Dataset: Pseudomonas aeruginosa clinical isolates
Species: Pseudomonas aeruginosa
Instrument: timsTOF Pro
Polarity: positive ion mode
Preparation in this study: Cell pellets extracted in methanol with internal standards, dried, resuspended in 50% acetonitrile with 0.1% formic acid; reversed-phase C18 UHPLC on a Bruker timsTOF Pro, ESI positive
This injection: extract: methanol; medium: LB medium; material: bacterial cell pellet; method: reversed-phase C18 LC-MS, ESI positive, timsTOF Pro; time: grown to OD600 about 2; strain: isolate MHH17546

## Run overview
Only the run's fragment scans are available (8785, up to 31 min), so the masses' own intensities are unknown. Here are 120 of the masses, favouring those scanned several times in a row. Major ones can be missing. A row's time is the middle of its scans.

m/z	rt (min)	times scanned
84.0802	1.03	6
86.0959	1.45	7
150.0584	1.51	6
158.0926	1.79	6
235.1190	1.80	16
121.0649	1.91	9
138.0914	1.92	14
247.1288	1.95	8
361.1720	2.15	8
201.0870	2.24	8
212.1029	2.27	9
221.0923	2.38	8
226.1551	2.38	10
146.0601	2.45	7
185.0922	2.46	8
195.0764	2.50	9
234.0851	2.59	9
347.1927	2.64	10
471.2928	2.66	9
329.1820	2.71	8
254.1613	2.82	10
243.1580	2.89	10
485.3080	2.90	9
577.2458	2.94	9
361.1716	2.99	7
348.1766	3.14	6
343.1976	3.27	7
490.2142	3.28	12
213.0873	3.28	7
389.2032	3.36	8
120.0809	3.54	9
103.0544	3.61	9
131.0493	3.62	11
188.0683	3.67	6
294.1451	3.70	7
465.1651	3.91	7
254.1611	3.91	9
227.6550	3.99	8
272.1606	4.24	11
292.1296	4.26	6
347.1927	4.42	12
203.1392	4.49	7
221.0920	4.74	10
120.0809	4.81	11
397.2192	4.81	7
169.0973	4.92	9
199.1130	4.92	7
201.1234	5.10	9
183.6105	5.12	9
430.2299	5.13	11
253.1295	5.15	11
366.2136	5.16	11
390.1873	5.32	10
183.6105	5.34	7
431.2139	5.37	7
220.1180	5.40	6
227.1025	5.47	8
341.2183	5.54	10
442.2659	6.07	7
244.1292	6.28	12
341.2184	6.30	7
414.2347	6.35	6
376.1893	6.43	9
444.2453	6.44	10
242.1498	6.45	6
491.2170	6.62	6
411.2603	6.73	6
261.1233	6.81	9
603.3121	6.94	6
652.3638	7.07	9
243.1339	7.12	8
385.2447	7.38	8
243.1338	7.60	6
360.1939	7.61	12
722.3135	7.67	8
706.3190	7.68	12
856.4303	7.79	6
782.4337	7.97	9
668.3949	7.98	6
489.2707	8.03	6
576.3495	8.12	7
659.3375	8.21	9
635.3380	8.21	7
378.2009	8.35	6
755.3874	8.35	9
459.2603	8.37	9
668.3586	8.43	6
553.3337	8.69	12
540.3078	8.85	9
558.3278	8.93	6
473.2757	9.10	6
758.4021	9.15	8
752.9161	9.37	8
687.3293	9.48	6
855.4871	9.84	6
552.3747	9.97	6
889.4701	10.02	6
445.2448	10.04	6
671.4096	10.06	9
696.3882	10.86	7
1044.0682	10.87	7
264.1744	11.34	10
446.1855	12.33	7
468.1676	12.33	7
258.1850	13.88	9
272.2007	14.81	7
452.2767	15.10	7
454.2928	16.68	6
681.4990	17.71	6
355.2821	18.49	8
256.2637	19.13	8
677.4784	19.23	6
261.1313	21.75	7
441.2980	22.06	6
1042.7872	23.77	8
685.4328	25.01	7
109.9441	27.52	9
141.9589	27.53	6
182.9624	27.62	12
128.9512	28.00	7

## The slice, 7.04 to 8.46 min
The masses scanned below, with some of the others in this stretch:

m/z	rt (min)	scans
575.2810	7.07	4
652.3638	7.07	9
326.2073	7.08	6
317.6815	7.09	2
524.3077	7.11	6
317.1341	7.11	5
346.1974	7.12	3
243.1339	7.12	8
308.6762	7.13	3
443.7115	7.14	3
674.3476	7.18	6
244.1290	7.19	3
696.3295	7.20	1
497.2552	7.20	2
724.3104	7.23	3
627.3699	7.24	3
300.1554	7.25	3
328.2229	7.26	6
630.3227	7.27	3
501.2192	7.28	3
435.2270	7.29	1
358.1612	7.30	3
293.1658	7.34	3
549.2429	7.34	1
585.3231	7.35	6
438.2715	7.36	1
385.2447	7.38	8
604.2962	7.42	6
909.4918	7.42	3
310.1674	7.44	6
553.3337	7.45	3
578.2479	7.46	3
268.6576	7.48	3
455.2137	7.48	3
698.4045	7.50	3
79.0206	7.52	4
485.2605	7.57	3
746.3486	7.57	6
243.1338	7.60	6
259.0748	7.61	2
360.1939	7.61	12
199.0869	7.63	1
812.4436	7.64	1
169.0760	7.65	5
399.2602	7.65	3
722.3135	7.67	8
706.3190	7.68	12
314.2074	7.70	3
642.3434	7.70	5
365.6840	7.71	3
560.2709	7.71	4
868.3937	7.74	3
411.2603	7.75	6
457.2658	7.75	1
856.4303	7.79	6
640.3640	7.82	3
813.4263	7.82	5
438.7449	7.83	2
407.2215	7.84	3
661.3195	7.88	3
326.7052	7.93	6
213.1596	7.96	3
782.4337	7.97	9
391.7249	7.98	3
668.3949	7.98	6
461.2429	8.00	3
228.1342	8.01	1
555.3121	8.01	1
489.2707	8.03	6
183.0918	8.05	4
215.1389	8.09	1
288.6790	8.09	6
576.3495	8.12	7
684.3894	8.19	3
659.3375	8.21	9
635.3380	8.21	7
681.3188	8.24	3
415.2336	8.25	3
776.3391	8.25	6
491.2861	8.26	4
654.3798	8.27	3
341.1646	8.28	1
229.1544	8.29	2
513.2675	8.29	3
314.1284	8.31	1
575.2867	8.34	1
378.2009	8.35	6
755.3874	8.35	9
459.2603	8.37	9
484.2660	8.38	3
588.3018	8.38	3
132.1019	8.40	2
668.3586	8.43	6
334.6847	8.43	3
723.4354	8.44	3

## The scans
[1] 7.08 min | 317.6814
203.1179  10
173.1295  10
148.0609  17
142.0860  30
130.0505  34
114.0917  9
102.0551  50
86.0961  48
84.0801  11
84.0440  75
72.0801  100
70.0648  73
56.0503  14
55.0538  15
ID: By mass alone: 114.0917 C6H12NO+, 102.0551 C4H8NO2+, 86.0961 C5H12N+, 84.0440 C4H6NO+, 70.0648 C4H8N+, 55.0538 C4H7+. Commonly read as 86.0961 (leucine or isoleucine immonium), 84.0440 (glutamate or glutamine fragment), 70.0648 (proline immonium), though other structures fit.

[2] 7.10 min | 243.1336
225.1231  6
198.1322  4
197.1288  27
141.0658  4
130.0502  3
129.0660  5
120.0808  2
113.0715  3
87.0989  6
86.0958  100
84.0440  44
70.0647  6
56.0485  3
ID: C11H19N2O4+; most likely C11H18N2O4 as [M+H]+. No structure assigned. Class: Carboxylic acids and derivatives.
Fragment ions: 225.1231 C11H17N2O3+ (H2O lost); 197.1288 C10H17N2O2+ (CH2O2 lost); 141.0658 C6H9N2O2+; 129.0660 C5H9N2O2+; 86.0958 C5H12N+; 84.0440 C4H6NO+; 70.0647 C4H8N+
Ranked candidates for C11H18N2O4 [M+H]+: 3-(5-butan-2-yl-3,6-dioxopiperazin-2-yl)propanoic acid, CCC(C)C1NC(=O)C(CCC(=O)O)NC1=O: 7%; PyroglutamylIsoleucine, CCC(C)C(NC(=O)C1CCC(=O)N1)C(=O)O: 6%; Pyroglutamylleucine, CC(C)CC(NC(=O)C1CCC(=O)N1)C(=O)O: 5%; other: 82%

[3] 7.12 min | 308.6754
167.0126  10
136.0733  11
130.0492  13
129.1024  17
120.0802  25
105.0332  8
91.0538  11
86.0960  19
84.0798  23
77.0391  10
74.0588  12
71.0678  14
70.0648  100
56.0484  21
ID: By mass alone: 91.0538 C7H7+, 86.0960 C5H12N+, 77.0391 C6H5+, 70.0648 C4H8N+. Commonly read as 86.0960 (leucine or isoleucine immonium), 70.0648 (proline immonium), though other structures fit.

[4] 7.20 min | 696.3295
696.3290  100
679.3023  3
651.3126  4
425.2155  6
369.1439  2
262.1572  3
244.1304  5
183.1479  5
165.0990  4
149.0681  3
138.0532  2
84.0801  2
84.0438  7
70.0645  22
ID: C32H47N7NaO9+; most likely C32H47N7O9 as [M+Na]+. No structure assigned. Class: Carboxylic acids and derivatives. Another ion of the same compound would help confirm this.
Fragment ions: 696.3290 precursor; 651.3126 C31H44N6NaO8+ (CH3NO lost); 262.1572 C17H21NNa+; 149.0681 C6H10N2NaO+; 84.0801 C5H10N+; 84.0438 C4H6NO+; 70.0645 C4H8N+

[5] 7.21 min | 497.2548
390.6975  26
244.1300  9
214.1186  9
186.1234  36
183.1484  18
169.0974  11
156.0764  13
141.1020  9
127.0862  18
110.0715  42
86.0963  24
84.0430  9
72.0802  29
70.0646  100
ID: By mass alone: 169.0974 C8H13N2O2+, 156.0764 C6H10N3O2+, 141.1020 C7H13N2O+, 110.0715 C5H8N3+, 86.0963 C5H12N+, 72.0802 C4H10N+, 70.0646 C4H8N+. Commonly read as 110.0715 (histidine immonium), 86.0963 (leucine or isoleucine immonium), 70.0646 (proline immonium), though other structures fit.

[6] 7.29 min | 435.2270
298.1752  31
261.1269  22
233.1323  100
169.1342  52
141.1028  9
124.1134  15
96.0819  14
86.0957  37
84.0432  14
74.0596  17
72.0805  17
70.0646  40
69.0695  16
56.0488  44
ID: Best ion formula, uncertain: C18H35N4O6S+.
Fragment ions: 298.1752 C14H24N3O4+; 261.1269 C11H21N2O3S+; 169.1342 C9H17N2O+; 141.1028 C7H13N2O+; 86.0957 C5H12N+; 74.0596 C3H8NO+; 72.0805 C4H10N+; 70.0646 C4H8N+; 69.0695 C5H9+; 56.0488 C3H6N+

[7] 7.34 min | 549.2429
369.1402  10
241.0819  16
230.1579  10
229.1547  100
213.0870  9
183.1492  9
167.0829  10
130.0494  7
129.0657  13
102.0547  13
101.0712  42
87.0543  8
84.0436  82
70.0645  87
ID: By mass alone: 130.0494 C5H8NO3+, 129.0657 C5H9N2O2+, 102.0547 C4H8NO2+, 101.0712 C4H9N2O+.

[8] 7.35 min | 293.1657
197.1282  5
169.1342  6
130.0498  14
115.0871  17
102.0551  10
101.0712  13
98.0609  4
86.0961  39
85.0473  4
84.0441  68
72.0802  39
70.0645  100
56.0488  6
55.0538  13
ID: By mass alone: 169.1342 C9H17N2O+, 130.0498 C5H8NO3+, 115.0871 C5H11N2O+, 102.0551 C4H8NO2+, 101.0712 C4H9N2O+, 86.0961 C5H12N+, 84.0441 C4H6NO+, 72.0802 C4H10N+, 70.0645 C4H8N+, 55.0538 C4H7+. Commonly read as 86.0961 (leucine or isoleucine immonium), 84.0441 (glutamate or glutamine fragment), 70.0645 (proline immonium), though other structures fit. Candidate ion formulas, none certain: C19H21N2O+, score 0.15.

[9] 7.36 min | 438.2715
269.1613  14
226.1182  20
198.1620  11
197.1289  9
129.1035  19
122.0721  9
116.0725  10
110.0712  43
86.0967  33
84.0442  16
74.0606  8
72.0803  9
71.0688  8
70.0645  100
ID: C21H36N5O5+; most likely C21H35N5O5 as [M+H]+. No structure assigned. This scan alone may not settle the call.
Fragment ions: 269.1613 C12H21N4O3+; 226.1182 C10H16N3O3+; 197.1289 C10H17N2O2+; 122.0721 C6H8N3+; 110.0712 C5H8N3+; 86.0967 C5H12N+; 84.0442 C4H6NO+; 74.0606 C3H8NO+; 72.0803 C4H10N+; 70.0645 C4H8N+

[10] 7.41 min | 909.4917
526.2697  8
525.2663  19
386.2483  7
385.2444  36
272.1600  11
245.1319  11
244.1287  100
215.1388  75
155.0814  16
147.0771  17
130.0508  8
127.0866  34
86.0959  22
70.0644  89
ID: By mass alone: 155.0814 C7H11N2O2+, 147.0771 C5H11N2O3+, 127.0866 C6H11N2O+, 86.0959 C5H12N+. Commonly read as 86.0959 (leucine or isoleucine immonium), though other structures fit.

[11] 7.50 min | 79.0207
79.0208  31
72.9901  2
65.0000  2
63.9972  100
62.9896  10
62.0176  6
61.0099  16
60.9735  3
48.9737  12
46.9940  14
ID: [M+H]+ of C2H6OS, probably Dimethyl sulfoxide, C[S+](C)[O-].
Fragment ions: 79.0208 precursor; 62.9896 CH3OS+ (CH4 lost); 61.0099 C2H5S+ (H2O lost); 48.9737 HOS+ (C2H6 lost)
Ranked candidates for C2H6OS [M+H]+: Dimethyl sulfoxide, C[S+](C)[O-]: 78%; other: 22%

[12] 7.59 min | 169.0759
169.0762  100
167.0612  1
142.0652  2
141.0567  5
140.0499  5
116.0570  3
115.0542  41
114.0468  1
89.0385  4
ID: [M+H]+ of C11H8N2; best candidate, uncertain: Norharman, c1ccc2c(c1)[nH]c1cnccc12. Class: Indoles and derivatives.
Fragment ions: 169.0762 precursor; 142.0652 C10H8N+ (HCN lost); 141.0567 C10H7N+•; 140.0499 C10H6N+ (CH3N lost); 115.0542 C9H7+ (C2H2N2 lost); 89.0385 C7H5+ (C4H4N2 lost)
Ranked candidates for C11H8N2 [M+H]+: Norharman, c1ccc2c(c1)[nH]c1cnccc12: 59%; 5-Carboline, c1ccc2c(c1)[nH]c1ccncc12: 5%; other: 36%

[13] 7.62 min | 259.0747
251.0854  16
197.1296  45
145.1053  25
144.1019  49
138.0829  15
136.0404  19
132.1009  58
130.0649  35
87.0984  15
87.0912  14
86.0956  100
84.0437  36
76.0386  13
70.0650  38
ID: By mass alone: 144.1019 C7H14NO2+, 130.0649 C9H8N+, 87.0912 C4H11N2+, 70.0650 C4H8N+. Commonly read as 130.0649 (indole methylene), 70.0650 (proline immonium), though other structures fit.

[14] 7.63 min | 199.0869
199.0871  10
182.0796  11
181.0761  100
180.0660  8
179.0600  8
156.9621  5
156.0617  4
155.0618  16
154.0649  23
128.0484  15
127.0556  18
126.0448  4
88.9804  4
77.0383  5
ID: Best ion formula, uncertain: C12H11N2O+. The call may need more than this one scan.
Fragment ions: 199.0871 precursor; 181.0761 C12H9N2+ (H2O lost); 154.0649 C11H8N+ (CH3NO lost); 77.0383 C6H5+
Ranked candidates for C12H10N2O [M+H]+: OCc1nccc2c1[nH]c1ccccc12: 12%; 9H-pyrido[3,4-b]indol-3-ylmethanol, OCc1cc2c(cn1)[nH]c1ccccc12: 8%; other: 80%

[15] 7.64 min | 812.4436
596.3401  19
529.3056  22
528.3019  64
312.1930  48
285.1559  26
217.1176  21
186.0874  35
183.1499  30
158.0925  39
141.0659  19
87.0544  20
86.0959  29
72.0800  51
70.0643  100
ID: By mass alone: 158.0925 C6H12N3O2+, 141.0659 C6H9N2O2+, 86.0959 C5H12N+. Commonly read as 86.0959 (leucine or isoleucine immonium), though other structures fit.

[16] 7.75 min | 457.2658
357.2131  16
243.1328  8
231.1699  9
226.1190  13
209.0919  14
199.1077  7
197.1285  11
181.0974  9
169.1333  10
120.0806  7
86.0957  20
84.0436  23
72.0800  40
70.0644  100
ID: C21H37N4O7+; most likely C21H36N4O7 as [M+H]+. No structure assigned.
Fragment ions: 357.2131 C16H29N4O5+; 231.1699 C11H23N2O3+; 226.1190 C10H16N3O3+; 209.0919 C10H13N2O3+; 199.1077 C9H15N2O3+; 197.1285 C10H17N2O2+; 181.0974 C9H13N2O2+; 169.1333 C9H17N2O+; 120.0806 C8H10N+; 86.0957 C5H12N+; 84.0436 C4H6NO+; 72.0800 C4H10N+; 70.0644 C4H8N+

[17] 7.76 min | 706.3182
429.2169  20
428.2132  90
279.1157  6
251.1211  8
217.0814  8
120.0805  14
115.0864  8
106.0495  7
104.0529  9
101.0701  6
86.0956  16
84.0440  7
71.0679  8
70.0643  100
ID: By mass alone: 120.0805 C8H10N+, 115.0864 C5H11N2O+, 106.0495 C3H8NO3+, 84.0440 C4H6NO+.

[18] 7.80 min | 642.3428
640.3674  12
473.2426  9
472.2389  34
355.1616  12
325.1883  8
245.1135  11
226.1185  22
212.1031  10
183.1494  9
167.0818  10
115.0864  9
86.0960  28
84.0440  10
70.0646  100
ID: Best ion formula, uncertain: C28H48N7O10+.
Fragment ions: 472.2389 C20H34N5O8+; 355.1616 C15H23N4O6+; 245.1135 C10H17N2O5+; 226.1185 C10H16N3O3+; 212.1031 C9H14N3O3+; 183.1494 C10H19N2O+; 167.0818 C8H11N2O2+; 115.0864 C5H11N2O+; 86.0960 C5H12N+; 84.0440 C4H6NO+; 70.0646 C4H8N+

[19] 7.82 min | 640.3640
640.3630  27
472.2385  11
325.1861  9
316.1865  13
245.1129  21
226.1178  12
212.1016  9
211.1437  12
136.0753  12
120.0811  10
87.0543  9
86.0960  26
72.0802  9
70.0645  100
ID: C29H50N7O9+; most likely C29H49N7O9 as [M+H]+. No structure assigned.
Fragment ions: 640.3630 precursor; 472.2385 C20H34N5O8+; 316.1865 C14H26N3O5+; 245.1129 C10H17N2O5+; 226.1178 C10H16N3O3+; 211.1437 C11H19N2O2+; 136.0753 C8H10NO+; 120.0811 C8H10N+; 86.0960 C5H12N+; 72.0802 C4H10N+; 70.0645 C4H8N+

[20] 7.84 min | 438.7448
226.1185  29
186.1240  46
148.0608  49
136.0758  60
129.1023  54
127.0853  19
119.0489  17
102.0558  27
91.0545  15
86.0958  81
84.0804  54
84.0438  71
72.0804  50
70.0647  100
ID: By mass alone: 148.0608 C5H10NO4+, 136.0758 C8H10NO+, 129.1023 C6H13N2O+, 91.0545 C7H7+, 86.0958 C5H12N+, 84.0804 C5H10N+, 84.0438 C4H6NO+, 72.0804 C4H10N+, 70.0647 C4H8N+. Commonly read as 136.0758 (tyrosine immonium), 86.0958 (leucine or isoleucine immonium), 84.0804 (lysine or pipecolate immonium), though other structures fit.

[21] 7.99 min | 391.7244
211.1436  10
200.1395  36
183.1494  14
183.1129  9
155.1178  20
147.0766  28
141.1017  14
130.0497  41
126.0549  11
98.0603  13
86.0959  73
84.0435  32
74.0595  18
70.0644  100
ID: By mass alone: 155.1178 C8H15N2O+, 147.0766 C5H11N2O3+, 130.0497 C5H8NO3+, 126.0549 C6H8NO2+, 98.0603 C5H8NO+, 86.0959 C5H12N+, 74.0595 C3H8NO+. Commonly read as 86.0959 (leucine or isoleucine immonium), though other structures fit.

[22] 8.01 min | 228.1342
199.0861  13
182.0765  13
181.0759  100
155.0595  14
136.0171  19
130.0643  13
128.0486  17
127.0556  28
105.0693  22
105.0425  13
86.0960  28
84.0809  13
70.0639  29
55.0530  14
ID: Best ion formula, uncertain: C10H18N3O3+. The call may need more than this one scan.

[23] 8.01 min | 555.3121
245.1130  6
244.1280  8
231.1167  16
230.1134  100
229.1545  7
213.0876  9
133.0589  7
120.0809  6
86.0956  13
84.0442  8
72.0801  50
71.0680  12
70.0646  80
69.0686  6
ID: Best ion formula, uncertain: C25H43N6O8+. Another ion of the same compound would help confirm this.
Fragment ions: 245.1130 C10H17N2O5+; 230.1134 C9H16N3O4+; 229.1545 C11H21N2O3+; 120.0809 C8H10N+; 86.0956 C5H12N+; 84.0442 C4H6NO+; 72.0801 C4H10N+; 70.0646 C4H8N+

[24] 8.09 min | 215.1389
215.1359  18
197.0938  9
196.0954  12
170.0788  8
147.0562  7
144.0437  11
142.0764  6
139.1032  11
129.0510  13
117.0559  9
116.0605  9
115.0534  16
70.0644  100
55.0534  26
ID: Best ion formula, uncertain: C10H19N2O3+.
Fragment ions: 115.0534 C9H7+; 70.0644 C4H8N+; 55.0534 C4H7+
Ranked candidates for C10H18N2O3 [M+H]+: H-Pro-Val-OH, CC(C)C(NC(=O)C1CCCN1)C(=O)O: 14%; other: 86%

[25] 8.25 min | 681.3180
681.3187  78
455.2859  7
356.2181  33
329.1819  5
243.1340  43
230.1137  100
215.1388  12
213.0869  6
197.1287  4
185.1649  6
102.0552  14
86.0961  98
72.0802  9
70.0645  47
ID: By mass alone: 102.0552 C4H8NO2+, 86.0961 C5H12N+, 72.0802 C4H10N+, 70.0645 C4H8N+. Commonly read as 86.0961 (leucine or isoleucine immonium), 70.0645 (proline immonium), though other structures fit.

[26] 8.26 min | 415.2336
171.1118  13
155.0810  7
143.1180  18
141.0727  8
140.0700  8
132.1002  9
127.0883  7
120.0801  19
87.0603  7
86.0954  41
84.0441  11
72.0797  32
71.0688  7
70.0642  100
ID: Best ion formula, uncertain: C22H31N4O4+.
Fragment ions: 155.0810 C7H11N2O2+; 143.1180 C7H15N2O+; 140.0700 C7H10NO2+; 120.0801 C8H10N+; 84.0441 C4H6NO+; 70.0642 C4H8N+

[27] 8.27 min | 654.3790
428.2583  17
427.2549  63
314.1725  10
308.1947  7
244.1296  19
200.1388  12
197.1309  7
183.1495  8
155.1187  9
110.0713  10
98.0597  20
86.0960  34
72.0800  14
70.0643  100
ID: Tentatively CCC(C)C(NC(=O)C(N)CC(N)=O)C(=O)N1CCCC1C(=O)N1CCCC1C(=O)NC(CC(C)C)C(=O)NC(C(=O)O)C(C)O or a related isomer (C30H51N7O9, [M+H]+).
Fragment ions: 427.2549 C20H35N4O6+; 314.1725 C15H20N7O+; 200.1388 C9H18N3O2+; 183.1495 C10H19N2O+; 155.1187 C8H15N2O+; 110.0713 C5H8N3+; 98.0597 C5H8NO+; 86.0960 C5H12N+; 72.0800 C4H10N+; 70.0643 C4H8N+

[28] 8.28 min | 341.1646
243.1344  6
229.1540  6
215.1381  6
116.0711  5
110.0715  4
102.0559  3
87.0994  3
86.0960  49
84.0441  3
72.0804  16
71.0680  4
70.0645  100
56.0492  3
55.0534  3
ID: By mass alone: 116.0711 C5H10NO2+, 86.0960 C5H12N+, 72.0804 C4H10N+. Commonly read as 86.0960 (leucine or isoleucine immonium), though other structures fit.

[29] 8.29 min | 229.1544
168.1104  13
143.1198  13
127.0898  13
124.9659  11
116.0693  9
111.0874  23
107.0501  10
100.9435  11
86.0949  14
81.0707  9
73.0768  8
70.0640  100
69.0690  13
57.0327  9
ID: Composition C11H21N2O3+; not identified further. Possibly formed in the source.

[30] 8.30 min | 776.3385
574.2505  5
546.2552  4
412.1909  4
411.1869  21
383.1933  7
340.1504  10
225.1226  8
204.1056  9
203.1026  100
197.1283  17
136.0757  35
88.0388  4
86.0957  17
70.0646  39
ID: By mass alone: 136.0757 C8H10NO+, 70.0646 C4H8N+. Commonly read as 136.0757 (tyrosine immonium), 70.0646 (proline immonium), though other structures fit.

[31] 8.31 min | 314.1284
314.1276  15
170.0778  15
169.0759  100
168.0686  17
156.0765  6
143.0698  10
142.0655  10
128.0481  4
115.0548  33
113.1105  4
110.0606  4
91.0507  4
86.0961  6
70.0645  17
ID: By mass alone: 156.0765 C6H10N3O2+, 142.0655 C10H8N+, 115.0548 C9H7+, 86.0961 C5H12N+.

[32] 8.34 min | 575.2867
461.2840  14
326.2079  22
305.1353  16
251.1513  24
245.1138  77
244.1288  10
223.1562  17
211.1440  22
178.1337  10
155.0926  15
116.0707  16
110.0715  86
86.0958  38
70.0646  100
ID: By mass alone: 155.0926 C6H11N4O+, 116.0707 C5H10NO2+, 110.0715 C5H8N3+, 86.0958 C5H12N+, 70.0646 C4H8N+. Commonly read as 110.0715 (histidine immonium), 86.0958 (leucine or isoleucine immonium), 70.0646 (proline immonium), though other structures fit.

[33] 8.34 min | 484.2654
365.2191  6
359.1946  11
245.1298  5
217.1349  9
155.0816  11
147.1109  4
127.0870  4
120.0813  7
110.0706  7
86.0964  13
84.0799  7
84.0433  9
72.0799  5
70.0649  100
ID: By mass alone: 155.0816 C7H11N2O2+, 120.0813 C8H10N+, 110.0706 C5H8N3+, 86.0964 C5H12N+, 70.0649 C4H8N+. Commonly read as 70.0649 (proline immonium), though other structures fit.

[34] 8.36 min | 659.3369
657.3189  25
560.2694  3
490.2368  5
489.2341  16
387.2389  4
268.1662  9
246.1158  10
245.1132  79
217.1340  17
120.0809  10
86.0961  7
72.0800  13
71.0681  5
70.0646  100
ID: Likely CC(NC(=O)C(N)C(C)C)C(=O)N1CCCC1C(=O)NC(Cc1ccccc1)C(=O)N1CCCC1C(=O)NC(CCC(=O)O)C(=O)O or a close isomer (C32H46N6O9, [M+H]+).
Fragment ions: 489.2341 C24H33N4O7+; 268.1662 C13H22N3O3+; 245.1132 C10H17N2O5+; 217.1340 C13H17N2O+; 120.0809 C8H10N+; 86.0961 C5H12N+; 72.0800 C4H10N+; 70.0646 C4H8N+

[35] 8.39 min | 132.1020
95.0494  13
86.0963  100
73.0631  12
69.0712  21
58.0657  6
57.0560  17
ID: Likely Isoleucine, CCC(C)C(N)C(=O)O or a close isomer (C6H13NO2, [M+H]+). Class: Carboxylic acids and derivatives. This scan alone may not settle the call.
Fragment ions: 86.0963 C5H12N+ (CH2O2 lost); 58.0657 C3H8N+ (C3H6O2 lost)

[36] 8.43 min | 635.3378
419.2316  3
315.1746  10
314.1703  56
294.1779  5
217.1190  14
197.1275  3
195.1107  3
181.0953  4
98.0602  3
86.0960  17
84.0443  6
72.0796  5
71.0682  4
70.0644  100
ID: C30H47N6O9+; most likely C30H46N6O9 as [M+H]+. No structure assigned.
Fragment ions: 314.1703 C14H24N3O5+; 294.1779 C10H24N5O5+; 86.0960 C5H12N+; 84.0443 C4H6NO+; 70.0644 C4H8N+
Ranked candidates for C30H46N6O9 [M+H]+: CC(C)CC(NC(=O)C1CCCN1C(=O)C1CCC(=O)N1)C(=O)N1CCCC1C(=O)N1CCCC1C(=O)NC(C(=O)O)C(C)O (in silico): 12%; other: 88%

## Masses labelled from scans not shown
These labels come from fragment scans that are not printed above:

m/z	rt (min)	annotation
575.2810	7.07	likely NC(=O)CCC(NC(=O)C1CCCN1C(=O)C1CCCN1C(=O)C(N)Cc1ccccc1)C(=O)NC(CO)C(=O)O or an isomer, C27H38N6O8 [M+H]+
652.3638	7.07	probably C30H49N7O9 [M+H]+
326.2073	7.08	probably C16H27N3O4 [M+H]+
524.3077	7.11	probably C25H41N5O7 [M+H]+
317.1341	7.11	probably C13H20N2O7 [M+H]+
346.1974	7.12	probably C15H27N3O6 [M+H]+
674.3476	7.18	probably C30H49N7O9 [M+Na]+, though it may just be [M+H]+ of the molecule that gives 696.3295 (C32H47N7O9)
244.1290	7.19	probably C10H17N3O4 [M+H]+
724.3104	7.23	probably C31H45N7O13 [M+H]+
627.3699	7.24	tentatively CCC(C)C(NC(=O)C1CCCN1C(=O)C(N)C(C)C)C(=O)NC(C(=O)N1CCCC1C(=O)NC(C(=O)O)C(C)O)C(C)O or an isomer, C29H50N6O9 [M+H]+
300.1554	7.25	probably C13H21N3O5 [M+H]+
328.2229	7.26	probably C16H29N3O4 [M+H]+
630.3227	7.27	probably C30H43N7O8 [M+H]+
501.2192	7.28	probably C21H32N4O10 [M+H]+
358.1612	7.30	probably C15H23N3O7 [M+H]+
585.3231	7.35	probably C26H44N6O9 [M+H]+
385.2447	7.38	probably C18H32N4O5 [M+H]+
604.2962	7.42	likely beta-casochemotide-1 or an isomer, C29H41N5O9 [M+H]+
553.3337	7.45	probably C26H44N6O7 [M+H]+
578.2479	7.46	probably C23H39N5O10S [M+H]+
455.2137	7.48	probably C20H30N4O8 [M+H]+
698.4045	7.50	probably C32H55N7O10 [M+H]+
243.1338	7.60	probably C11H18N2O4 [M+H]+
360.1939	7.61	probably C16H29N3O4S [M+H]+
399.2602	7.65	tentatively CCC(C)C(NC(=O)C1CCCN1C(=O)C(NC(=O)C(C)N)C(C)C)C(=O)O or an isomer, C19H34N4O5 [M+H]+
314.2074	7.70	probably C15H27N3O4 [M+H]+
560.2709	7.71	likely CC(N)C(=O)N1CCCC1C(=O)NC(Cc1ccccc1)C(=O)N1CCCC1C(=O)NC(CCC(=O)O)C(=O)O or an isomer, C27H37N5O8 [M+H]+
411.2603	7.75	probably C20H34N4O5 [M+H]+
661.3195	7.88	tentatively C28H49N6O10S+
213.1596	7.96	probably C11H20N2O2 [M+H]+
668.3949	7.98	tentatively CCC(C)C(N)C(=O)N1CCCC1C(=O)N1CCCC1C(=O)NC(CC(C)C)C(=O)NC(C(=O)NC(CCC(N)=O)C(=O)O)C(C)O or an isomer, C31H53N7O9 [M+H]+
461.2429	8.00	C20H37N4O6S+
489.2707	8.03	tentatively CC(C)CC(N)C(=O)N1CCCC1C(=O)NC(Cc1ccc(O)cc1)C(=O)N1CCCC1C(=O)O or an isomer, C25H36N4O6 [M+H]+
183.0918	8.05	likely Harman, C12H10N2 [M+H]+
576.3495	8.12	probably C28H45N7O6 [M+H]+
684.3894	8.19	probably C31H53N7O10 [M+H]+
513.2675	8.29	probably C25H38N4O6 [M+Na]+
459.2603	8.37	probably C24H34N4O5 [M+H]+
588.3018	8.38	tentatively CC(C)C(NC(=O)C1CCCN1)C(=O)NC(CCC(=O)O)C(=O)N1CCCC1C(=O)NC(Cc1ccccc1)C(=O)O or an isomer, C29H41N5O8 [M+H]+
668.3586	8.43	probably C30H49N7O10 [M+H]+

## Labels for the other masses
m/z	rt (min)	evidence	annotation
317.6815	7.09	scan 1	unknown
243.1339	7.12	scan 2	probably C11H18N2O4 [M+H]+
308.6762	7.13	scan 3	unknown
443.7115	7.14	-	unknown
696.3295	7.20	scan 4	probably C32H47N7O9 [M+Na]+
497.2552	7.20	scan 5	unknown
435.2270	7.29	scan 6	tentatively C18H35N4O6S+
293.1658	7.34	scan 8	unknown
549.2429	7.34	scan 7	unknown
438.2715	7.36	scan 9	probably C21H35N5O5 [M+H]+
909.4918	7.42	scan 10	unknown
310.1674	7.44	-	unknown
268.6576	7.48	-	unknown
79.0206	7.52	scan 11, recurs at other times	likely Dimethyl sulfoxide, C2H6OS [M+H]+, usually a lab contaminant (perhaps background, or a peak's tail)
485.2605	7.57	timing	probably [2M+H]+ of the molecule that gives 243.1338 (C11H18N2O4)
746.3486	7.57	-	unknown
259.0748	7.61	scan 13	unknown
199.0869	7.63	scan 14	tentatively C12H11N2O+
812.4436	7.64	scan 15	unknown
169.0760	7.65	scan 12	tentatively Norharman, C11H8N2 [M+H]+
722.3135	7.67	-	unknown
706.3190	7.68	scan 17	unknown
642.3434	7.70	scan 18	tentatively C28H48N7O10+
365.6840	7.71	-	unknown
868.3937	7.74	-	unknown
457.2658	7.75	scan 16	probably C21H36N4O7 [M+H]+
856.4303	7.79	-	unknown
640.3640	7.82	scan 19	probably C29H49N7O9 [M+H]+
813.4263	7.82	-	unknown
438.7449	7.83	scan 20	unknown
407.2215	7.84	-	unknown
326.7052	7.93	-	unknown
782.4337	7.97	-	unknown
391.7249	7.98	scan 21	unknown
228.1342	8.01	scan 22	tentatively C10H18N3O3+
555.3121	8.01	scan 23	tentatively C25H43N6O8+
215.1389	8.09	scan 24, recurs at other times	tentatively C10H19N2O3+ (perhaps background, or a peak's tail)
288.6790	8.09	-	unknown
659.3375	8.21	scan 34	likely CC(NC(=O)C(N)C(C)C)C(=O)N1CCCC1C(=O)NC(Cc1ccccc1)C(=O)N1CCCC1C(=O)NC(CCC(=O)O)C(=O)O or an isomer, C32H46N6O9 [M+H]+
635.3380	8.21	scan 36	probably C30H46N6O9 [M+H]+
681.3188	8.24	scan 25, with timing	probably [M+Na]+ of the molecule that gives 659.3375 (C32H46N6O9)
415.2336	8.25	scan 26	tentatively C22H31N4O4+
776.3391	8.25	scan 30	unknown
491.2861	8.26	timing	probably [M+H]+ of the molecule that gives 513.2675 (C25H38N4O6)
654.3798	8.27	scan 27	tentatively CCC(C)C(NC(=O)C(N)CC(N)=O)C(=O)N1CCCC1C(=O)N1CCCC1C(=O)NC(CC(C)C)C(=O)NC(C(=O)O)C(C)O or an isomer, C30H51N7O9 [M+H]+
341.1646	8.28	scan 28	unknown
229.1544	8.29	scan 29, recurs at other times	probably C11H21N2O3+ (perhaps background, or a peak's tail)
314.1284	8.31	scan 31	unknown
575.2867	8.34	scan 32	unknown
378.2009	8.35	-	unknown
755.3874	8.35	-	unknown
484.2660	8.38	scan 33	unknown
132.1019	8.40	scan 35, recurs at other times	likely Isoleucine or an isomer, C6H13NO2 [M+H]+ (perhaps background, or a peak's tail)
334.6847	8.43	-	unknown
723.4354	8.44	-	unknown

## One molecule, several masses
- At 7.60 min, 2 masses probably come from one molecule, C11H18N2O4: 243.1338 [M+H]+ and 485.2605 [2M+H]+.
- At 8.21 min, 2 masses probably come from one molecule, likely CC(NC(=O)C(N)C(C)C)C(=O)N1CCCC1C(=O)NC(Cc1ccccc1)C(=O)N1CCCC1C(=O)NC(CCC(=O)O)C(=O)O or an isomer (C32H46N6O9): 659.3375 [M+H]+ and 681.3188 [M+Na]+.
- At 8.29 min, 2 masses probably come from one molecule, C25H38N4O6: 513.2675 [M+Na]+ and 491.2861 [M+H]+.